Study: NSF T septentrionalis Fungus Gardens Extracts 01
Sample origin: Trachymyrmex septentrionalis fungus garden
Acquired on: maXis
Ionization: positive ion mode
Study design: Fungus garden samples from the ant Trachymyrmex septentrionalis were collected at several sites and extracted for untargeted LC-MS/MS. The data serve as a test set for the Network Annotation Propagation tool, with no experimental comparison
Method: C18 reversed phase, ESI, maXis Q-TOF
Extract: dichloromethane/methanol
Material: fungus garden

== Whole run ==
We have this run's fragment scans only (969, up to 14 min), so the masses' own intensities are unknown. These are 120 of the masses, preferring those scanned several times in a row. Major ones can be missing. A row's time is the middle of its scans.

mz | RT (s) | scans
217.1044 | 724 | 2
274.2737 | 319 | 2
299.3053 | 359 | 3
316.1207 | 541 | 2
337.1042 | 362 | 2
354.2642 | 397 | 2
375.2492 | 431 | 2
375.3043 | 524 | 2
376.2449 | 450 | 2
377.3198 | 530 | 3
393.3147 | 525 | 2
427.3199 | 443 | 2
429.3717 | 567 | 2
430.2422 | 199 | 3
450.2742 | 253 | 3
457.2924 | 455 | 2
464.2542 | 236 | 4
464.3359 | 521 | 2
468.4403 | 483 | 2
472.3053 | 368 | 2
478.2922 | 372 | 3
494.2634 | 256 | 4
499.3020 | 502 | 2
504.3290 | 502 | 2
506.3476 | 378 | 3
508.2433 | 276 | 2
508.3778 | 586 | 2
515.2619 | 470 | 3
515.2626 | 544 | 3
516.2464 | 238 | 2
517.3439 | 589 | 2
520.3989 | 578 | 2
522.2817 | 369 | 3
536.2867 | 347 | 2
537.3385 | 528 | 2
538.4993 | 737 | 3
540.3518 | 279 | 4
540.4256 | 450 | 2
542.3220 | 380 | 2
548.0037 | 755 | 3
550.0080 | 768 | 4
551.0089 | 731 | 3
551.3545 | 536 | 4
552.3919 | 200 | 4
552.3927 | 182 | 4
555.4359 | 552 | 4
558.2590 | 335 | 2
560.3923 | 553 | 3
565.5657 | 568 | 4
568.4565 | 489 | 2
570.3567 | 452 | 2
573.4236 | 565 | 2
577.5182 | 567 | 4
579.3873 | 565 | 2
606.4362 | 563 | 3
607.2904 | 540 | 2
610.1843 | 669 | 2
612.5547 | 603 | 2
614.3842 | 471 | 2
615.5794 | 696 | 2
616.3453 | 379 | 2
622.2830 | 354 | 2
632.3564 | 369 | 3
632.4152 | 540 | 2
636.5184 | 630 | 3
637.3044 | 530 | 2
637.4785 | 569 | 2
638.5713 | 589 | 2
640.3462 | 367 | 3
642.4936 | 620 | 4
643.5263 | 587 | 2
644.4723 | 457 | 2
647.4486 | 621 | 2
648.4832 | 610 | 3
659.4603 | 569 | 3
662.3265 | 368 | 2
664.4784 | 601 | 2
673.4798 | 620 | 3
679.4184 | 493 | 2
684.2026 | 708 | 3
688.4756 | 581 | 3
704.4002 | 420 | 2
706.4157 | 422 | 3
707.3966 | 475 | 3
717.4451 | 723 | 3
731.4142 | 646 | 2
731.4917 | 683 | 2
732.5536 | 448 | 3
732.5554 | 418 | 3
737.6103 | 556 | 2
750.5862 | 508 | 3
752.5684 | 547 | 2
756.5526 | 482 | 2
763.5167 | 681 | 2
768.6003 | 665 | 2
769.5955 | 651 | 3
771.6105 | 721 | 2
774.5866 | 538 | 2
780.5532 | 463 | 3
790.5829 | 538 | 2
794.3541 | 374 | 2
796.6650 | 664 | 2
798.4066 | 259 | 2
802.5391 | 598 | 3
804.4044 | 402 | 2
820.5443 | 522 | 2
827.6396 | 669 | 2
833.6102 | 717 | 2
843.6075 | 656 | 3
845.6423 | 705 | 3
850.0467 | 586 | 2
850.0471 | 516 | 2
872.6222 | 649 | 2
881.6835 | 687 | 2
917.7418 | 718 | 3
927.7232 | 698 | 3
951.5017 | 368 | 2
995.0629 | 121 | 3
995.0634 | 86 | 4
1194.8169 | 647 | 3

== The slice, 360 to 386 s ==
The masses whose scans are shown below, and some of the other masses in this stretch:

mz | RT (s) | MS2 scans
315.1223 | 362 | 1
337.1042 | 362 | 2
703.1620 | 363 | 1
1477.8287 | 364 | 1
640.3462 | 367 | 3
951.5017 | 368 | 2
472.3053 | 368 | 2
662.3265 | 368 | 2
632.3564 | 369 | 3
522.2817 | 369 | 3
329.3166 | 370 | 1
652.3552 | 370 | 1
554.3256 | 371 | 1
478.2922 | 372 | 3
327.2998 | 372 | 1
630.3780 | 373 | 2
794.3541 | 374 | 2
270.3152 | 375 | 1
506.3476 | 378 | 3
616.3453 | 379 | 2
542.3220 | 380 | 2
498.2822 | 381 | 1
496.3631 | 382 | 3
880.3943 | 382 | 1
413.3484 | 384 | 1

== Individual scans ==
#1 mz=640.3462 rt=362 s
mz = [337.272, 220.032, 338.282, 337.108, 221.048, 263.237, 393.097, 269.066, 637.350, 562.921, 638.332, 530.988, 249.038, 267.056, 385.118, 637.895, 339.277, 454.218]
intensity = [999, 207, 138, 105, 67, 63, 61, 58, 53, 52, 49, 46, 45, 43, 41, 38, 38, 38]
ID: Ion formula probably C29H55NO12P+. Estimated probability 0.89. Class: Glycerophospholipids.
Chance of each structure for C29H54NO12P [M+H]+: CCCCCC=CCC=CCCCCCCCC(=O)OCC(O)COP(=O)(O)OCCNCC1(O)OCC(O)C(O)C1O, p=0.14; Hexosyl LPE 18:2, CCCCCC=CCC=CCCCCCCCC(=O)OC(CO)COP(=O)(O)OCCNC1OC(CO)C(O)C(O)C1O, p=0.07; CCCCCC=CCC=CCCCCCCCC(=O)OC(CO)COP(=O)(O)OCCNCC1(O)OCC(O)C(O)C1O, p=0.03; other, p=0.76
Assigned peaks: 249.038 = C12H9O6+; 263.237 = C18H31O+; 269.066 = C12H13O7+; 337.108 = C20H17O5+; 337.272 = C21H37O3+; 338.282 = C17H41NO3P+

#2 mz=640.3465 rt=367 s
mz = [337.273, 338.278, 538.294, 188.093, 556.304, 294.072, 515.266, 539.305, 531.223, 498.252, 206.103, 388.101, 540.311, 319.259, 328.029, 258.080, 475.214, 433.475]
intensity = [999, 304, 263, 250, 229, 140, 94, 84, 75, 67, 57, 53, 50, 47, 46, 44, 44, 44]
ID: Composition C29H55NO12P+; not identified further. This scan alone may not settle the call. Estimated probability 0.92.
Chance of each structure for C29H54NO12P [M+H]+: CCCCCC=CCC=CCCCCCCCC(=O)OCC(O)COP(=O)(O)OCCNCC1(O)OCC(O)C(O)C1O, p=0.15; Hexosyl LPE 18:2, CCCCCC=CCC=CCCCCCCCC(=O)OC(CO)COP(=O)(O)OCCNC1OC(CO)C(O)C(O)C1O, p=0.10; CCCCCC=CCC=CCCCCCCCC(=O)OC(CO)COP(=O)(O)OCCNCC1(O)OCC(O)C(O)C1O, p=0.04; other, p=0.71
Assigned peaks: 337.273 = C21H37O3+; 388.101 = C12H23NO11P+; 538.294 = C28H45NO7P+; 556.304 = C28H47NO8P+

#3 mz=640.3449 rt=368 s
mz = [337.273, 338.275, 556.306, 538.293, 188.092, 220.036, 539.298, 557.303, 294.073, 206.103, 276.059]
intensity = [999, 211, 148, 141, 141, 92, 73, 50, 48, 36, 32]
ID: Ion C29H55NO12P+, likely [M+H]+ of C29H54NO12P; structure open. Estimated probability 0.95. Class: Glycerophospholipids.
Chance of each structure for C29H54NO12P [M+H]+: CCCCCC=CCC=CCCCCCCCC(=O)OC(CO)COP(=O)(O)OCCNCC1(O)OCC(O)C(O)C1O, p=0.19; CCCCCC=CCC=CCCCCCCCC(=O)OCC(O)COP(=O)(O)OCCNCC1(O)OCC(O)C(O)C1O, p=0.18; other, p=0.63
Assigned peaks: 188.092 = C8H14NO4+; 220.036 = C7H11NO5P+; 294.073 = C10H17NO7P+; 337.273 = C21H37O3+; 538.293 = C28H45NO7P+; 539.298 = C25H48O10P+ (C4H7NO2 lost)

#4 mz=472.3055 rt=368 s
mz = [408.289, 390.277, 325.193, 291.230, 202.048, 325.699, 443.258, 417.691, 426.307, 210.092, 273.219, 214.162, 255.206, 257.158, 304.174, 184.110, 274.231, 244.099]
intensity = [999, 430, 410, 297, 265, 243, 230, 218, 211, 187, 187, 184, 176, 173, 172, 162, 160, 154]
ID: [M+H-H2O]+ of C28H43NO6; a weak lead is Borrelidin, CC1CC(C)CC(C)C(O)C(C#N)=CC=CCC(C2CCCC2C(=O)O)OC(=O)CC(O)C(C)C1 or something close to it. Some main peaks are unassigned, so the spectrum may be mixed.

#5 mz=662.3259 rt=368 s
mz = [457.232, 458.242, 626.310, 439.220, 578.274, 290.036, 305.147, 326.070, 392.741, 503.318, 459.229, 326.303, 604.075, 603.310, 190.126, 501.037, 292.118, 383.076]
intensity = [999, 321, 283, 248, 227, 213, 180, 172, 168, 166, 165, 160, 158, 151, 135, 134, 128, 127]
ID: Elutes with scan 3, and together they fit one molecule, C29H54NO12P, as [M+H]+ there and [M+Na]+ here. That would make the ion C29H54NNaO12P+.
Assigned peaks: 292.118 = C15H18NO5+; 305.147 = C12H27NaO5P+; 439.220 = C21H37NaO6P+; 457.232 = C21H39NaO7P+; 458.242 = C23H39O7P+•; 459.229 = C26H36O5P+; 503.318 = C24H48NaO9+ (C5H6NO3P lost); 578.274 = C26H45NO11P+

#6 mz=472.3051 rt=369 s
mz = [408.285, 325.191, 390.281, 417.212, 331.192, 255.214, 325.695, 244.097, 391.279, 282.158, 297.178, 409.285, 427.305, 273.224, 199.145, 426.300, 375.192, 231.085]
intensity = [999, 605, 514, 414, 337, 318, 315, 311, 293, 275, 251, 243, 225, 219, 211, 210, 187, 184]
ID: [M+H-H2O]+ of C28H43NO6; a weak lead is Borrelidin, CC1CC(C)CC(C)C(O)C(C#N)=CC=CCC(C2CCCC2C(=O)O)OC(=O)CC(O)C(C)C1 or something close to it. Some main peaks are unassigned, so the spectrum may be mixed.

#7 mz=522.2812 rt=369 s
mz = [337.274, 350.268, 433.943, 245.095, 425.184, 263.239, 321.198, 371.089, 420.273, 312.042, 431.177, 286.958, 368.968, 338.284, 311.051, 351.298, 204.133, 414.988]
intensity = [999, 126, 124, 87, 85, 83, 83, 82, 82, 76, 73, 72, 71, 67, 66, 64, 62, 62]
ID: Tentatively the lipid LPS 18:2 (C24H44NO9P, [M+H]+). Estimated probability 0.57.
Assigned peaks: 245.095 = C11H18O4P+; 337.274 = C21H37O3+ (C3H8NO6P lost); 350.268 = C21H36NO3+ (C3H9O6P lost); 420.273 = C24H38NO5+

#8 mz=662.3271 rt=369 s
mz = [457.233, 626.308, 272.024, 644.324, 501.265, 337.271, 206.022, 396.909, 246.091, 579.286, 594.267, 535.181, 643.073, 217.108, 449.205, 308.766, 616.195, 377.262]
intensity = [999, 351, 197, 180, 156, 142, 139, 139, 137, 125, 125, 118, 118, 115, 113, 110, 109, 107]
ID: Elutes with scan 3, and the two masses fit one molecule, C29H54NO12P, as [M+H]+ there and [M+Na]+ here. The ion is then C29H54NNaO12P+.
Assigned peaks: 217.108 = C10H17O5+; 246.091 = C17H12NO+; 337.271 = C19H38NaO3+; 535.181 = C20H35NNaO12P+•

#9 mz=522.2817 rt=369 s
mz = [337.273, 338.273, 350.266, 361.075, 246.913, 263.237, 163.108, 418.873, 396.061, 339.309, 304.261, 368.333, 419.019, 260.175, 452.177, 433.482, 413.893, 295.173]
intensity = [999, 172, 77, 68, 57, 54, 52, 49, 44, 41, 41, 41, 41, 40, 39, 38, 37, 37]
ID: Ion formula probably C24H45NO9P+. Estimated probability 0.74. Class: Glycerophospholipids.
Assigned peaks: 263.237 = C18H31O+; 337.273 = C21H37O3+ (C3H8NO6P lost)

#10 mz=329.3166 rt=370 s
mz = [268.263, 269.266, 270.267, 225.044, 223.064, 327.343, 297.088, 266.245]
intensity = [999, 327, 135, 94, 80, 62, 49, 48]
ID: Ion C19H41N2O2+, likely [M+H]+ of C19H40N2O2; structure open. This scan alone may not settle the call. Estimated probability 0.90.
Chance of each structure for C19H40N2O2 [M+H]+: N,N-dimethyl-3-(tetradecanoylamino)propan-1-amine oxide, CCCCCCCCCCCCCC(=O)NCCC[N+](C)(C)[O-], p=0.42; other, p=0.58
Assigned peaks: 268.263 = C17H34NO+ (C2H7NO lost)

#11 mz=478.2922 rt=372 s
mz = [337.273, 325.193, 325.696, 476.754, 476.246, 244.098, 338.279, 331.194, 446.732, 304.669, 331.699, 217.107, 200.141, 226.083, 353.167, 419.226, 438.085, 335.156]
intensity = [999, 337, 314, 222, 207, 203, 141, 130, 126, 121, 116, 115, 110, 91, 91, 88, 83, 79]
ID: Level 3: LPE 18:2 | C23H44NO7P | [M+H]+.
Assigned peaks: 244.098 = C14H14NO3+; 337.273 = C21H37O3+ (C2H8NO4P lost)

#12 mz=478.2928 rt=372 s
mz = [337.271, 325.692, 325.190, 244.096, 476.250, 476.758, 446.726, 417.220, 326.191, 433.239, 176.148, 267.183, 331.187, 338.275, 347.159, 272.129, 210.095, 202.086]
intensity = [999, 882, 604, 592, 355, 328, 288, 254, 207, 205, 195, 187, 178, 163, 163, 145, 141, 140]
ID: Composition C23H45NO7P+; not identified further. This scan alone may not settle the call.

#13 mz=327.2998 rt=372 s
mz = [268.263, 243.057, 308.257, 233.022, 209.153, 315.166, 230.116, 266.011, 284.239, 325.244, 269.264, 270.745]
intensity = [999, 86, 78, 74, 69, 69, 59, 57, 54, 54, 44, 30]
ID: Ion formula probably C19H39N2O2+. Estimated probability 0.76.
Assigned peaks: 268.263 = C17H34NO+ (C2H5NO lost)

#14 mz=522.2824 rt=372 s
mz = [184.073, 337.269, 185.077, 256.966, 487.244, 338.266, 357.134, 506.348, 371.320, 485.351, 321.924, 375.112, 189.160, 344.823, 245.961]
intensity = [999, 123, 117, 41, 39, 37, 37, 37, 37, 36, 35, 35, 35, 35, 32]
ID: Tentatively the lipid LPS 18:2 (C24H44NO9P, [M+H]+). Estimated probability 0.57.
Assigned peaks: 184.073 = C5H15NO4P+

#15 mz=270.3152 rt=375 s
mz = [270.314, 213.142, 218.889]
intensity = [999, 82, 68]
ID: Ion formula probably C18H40N+. This scan alone may not settle the call.

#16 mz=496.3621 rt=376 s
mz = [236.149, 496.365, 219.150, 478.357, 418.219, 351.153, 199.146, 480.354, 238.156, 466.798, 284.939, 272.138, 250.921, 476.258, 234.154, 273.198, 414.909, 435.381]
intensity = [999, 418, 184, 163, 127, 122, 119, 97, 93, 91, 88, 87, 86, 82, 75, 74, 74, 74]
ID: Ion formula probably C28H50NO6+. Estimated probability 0.81.
Assigned peaks: 236.149 = C10H22NO5+; 496.365 = C28H50NO6+ (precursor)

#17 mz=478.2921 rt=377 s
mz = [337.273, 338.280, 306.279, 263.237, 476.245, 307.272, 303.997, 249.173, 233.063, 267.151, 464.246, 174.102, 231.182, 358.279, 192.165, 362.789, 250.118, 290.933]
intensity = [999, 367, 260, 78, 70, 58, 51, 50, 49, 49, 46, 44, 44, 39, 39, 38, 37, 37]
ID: Lipid: LPE 18:2 (C23H44NO7P, [M+H]+).
Assigned peaks: 263.237 = C18H31O+; 306.279 = C20H36NO+ (C3H9O6P lost); 337.273 = C21H37O3+ (C2H8NO4P lost)

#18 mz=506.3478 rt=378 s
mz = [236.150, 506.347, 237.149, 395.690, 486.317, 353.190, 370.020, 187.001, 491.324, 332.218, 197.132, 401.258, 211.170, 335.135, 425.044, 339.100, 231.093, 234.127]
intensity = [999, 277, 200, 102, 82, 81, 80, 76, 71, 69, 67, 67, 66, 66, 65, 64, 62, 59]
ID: Ion formula probably C29H48NO6+. Estimated probability 0.81.
Assigned peaks: 197.132 = C15H17+; 234.127 = C17H16N+; 236.150 = C10H22NO5+; 237.149 = C14H21O3+; 506.347 = C29H48NO6+ (precursor)

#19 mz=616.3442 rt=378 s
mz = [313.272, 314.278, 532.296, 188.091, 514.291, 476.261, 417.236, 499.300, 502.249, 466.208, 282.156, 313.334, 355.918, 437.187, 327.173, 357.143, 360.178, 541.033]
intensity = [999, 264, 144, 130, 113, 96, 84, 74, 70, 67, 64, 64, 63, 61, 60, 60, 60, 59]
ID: Ion formula probably C27H55NO12P+. Estimated probability 0.54. Class: Glycerophospholipids.
Chance of each structure for C27H54NO12P [M+H]+: CCCCCCCCCCCCCCCC(=O)OC(CO)COP(=O)(O)OCCNCC1(O)OCC(O)C(O)C1O, p=0.08; CCCCCCCCCCCCCCCC(=O)OCC(O)COP(=O)(O)OCCNCC1(O)OCC(O)C(O)C1O, p=0.06; other, p=0.86
Assigned peaks: 188.091 = C8H14NO4+; 313.272 = C19H37O3+; 360.178 = C13H31NO8P+; 476.261 = C19H43NO10P+ (C8H12O2 lost); 514.291 = C26H45NO7P+

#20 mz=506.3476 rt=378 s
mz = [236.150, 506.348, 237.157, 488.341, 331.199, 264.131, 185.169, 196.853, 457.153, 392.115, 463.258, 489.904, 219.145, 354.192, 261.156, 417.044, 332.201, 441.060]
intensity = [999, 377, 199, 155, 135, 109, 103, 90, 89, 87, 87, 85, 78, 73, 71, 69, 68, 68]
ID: Ion formula probably C29H48NO6+. Estimated probability 0.80.
Assigned peaks: 236.150 = C10H22NO5+; 354.192 = C18H28NO6+ (C11H20 lost); 506.348 = C29H48NO6+ (precursor)

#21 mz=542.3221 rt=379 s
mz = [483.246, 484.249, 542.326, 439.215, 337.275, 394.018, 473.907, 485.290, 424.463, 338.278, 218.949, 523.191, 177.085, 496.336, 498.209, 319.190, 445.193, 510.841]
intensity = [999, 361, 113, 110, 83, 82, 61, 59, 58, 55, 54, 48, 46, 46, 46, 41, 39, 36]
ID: Ion C26H50NNaO7P+, likely [M+Na]+ of C26H50NO7P; structure open. Estimated probability 0.88. Class: Glycerophospholipids.
Assigned peaks: 337.275 = C21H37O3+; 483.246 = C23H41NaO7P+ (C3H9N lost); 542.326 = C26H50NNaO7P+ (precursor)

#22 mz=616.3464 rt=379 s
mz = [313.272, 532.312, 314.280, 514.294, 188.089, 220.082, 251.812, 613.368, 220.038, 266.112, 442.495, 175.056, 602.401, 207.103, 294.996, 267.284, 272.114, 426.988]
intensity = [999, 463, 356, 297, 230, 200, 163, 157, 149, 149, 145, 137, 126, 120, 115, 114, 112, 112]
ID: Ion formula probably C27H55NO12P+. This scan alone may not settle the call.

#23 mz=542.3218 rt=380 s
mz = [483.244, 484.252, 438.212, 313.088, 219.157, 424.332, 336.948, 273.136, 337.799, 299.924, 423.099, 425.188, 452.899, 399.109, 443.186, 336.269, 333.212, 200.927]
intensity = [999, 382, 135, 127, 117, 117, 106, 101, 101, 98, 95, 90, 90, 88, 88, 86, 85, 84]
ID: Ion formula probably C26H50NNaO7P+.

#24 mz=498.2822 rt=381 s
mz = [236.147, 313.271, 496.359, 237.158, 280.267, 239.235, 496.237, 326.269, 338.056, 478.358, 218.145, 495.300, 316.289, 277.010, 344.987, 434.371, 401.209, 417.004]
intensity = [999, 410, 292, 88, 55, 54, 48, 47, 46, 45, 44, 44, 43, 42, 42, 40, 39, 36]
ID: Ion formula probably C22H45NO9P+. This scan alone may not settle the call.

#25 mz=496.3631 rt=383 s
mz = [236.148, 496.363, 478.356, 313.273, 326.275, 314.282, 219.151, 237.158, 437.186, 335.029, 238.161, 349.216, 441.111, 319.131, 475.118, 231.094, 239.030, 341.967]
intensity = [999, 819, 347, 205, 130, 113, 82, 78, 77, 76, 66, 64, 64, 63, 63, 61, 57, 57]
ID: Composition C28H50NO6+; not identified further. Estimated probability 0.91.
Assigned peaks: 236.148 = C10H22NO5+; 313.273 = C19H37O3+ (C9H13NO3 lost); 496.363 = C28H50NO6+ (precursor)

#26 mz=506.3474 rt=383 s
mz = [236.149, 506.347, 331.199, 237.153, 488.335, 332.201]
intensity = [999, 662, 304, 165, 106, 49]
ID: Likely the lipid LDGTS 19:5 (C29H47NO6, [M+H]+). Estimated probability 0.77.
Assigned peaks: 236.149 = C10H22NO5+; 488.335 = C29H46NO5+ (H2O lost); 506.347 = C29H48NO6+ (precursor)

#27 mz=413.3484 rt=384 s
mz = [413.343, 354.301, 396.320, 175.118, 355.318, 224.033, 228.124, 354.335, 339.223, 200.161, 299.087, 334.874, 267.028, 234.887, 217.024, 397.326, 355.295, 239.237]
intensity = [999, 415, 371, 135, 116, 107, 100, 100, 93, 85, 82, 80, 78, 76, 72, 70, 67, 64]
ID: No confident formula. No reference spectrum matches.

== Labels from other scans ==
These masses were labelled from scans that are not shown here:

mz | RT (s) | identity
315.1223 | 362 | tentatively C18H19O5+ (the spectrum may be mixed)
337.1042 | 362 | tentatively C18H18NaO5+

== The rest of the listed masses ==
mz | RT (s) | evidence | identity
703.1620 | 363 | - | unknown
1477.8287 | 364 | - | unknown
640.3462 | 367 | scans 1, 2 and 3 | probably C29H54NO12P [M+H]+
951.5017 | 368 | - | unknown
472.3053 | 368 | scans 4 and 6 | tentatively Borrelidin or an isomer, C28H43NO6 [M+H-H2O]+ (the spectrum may be mixed)
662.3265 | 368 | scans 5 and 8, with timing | probably [M+Na]+ of the molecule that gives 640.3462 (C29H54NO12P)
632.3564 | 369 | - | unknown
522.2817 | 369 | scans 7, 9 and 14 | tentatively LPS 18:2, C24H44NO9P [M+H]+
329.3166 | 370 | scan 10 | probably C19H40N2O2 [M+H]+
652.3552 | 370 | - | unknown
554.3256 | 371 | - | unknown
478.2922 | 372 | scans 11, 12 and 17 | LPE 18:2, C23H44NO7P [M+H]+
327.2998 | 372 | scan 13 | tentatively C19H39N2O2+
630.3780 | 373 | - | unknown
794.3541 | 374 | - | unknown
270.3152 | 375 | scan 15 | tentatively C18H40N+
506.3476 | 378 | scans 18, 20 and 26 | likely LDGTS 19:5, C29H47NO6 [M+H]+
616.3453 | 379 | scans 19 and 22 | tentatively C27H55NO12P+
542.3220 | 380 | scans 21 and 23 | probably C26H50NO7P [M+Na]+
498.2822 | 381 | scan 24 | tentatively C22H45NO9P+
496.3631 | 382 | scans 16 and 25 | tentatively C28H50NO6+
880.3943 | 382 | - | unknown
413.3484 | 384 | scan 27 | unknown

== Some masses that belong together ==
- At 367 s, 2 masses probably come from one molecule, C29H54NO12P: 640.3462 [M+H]+ and 662.3265 [M+Na]+.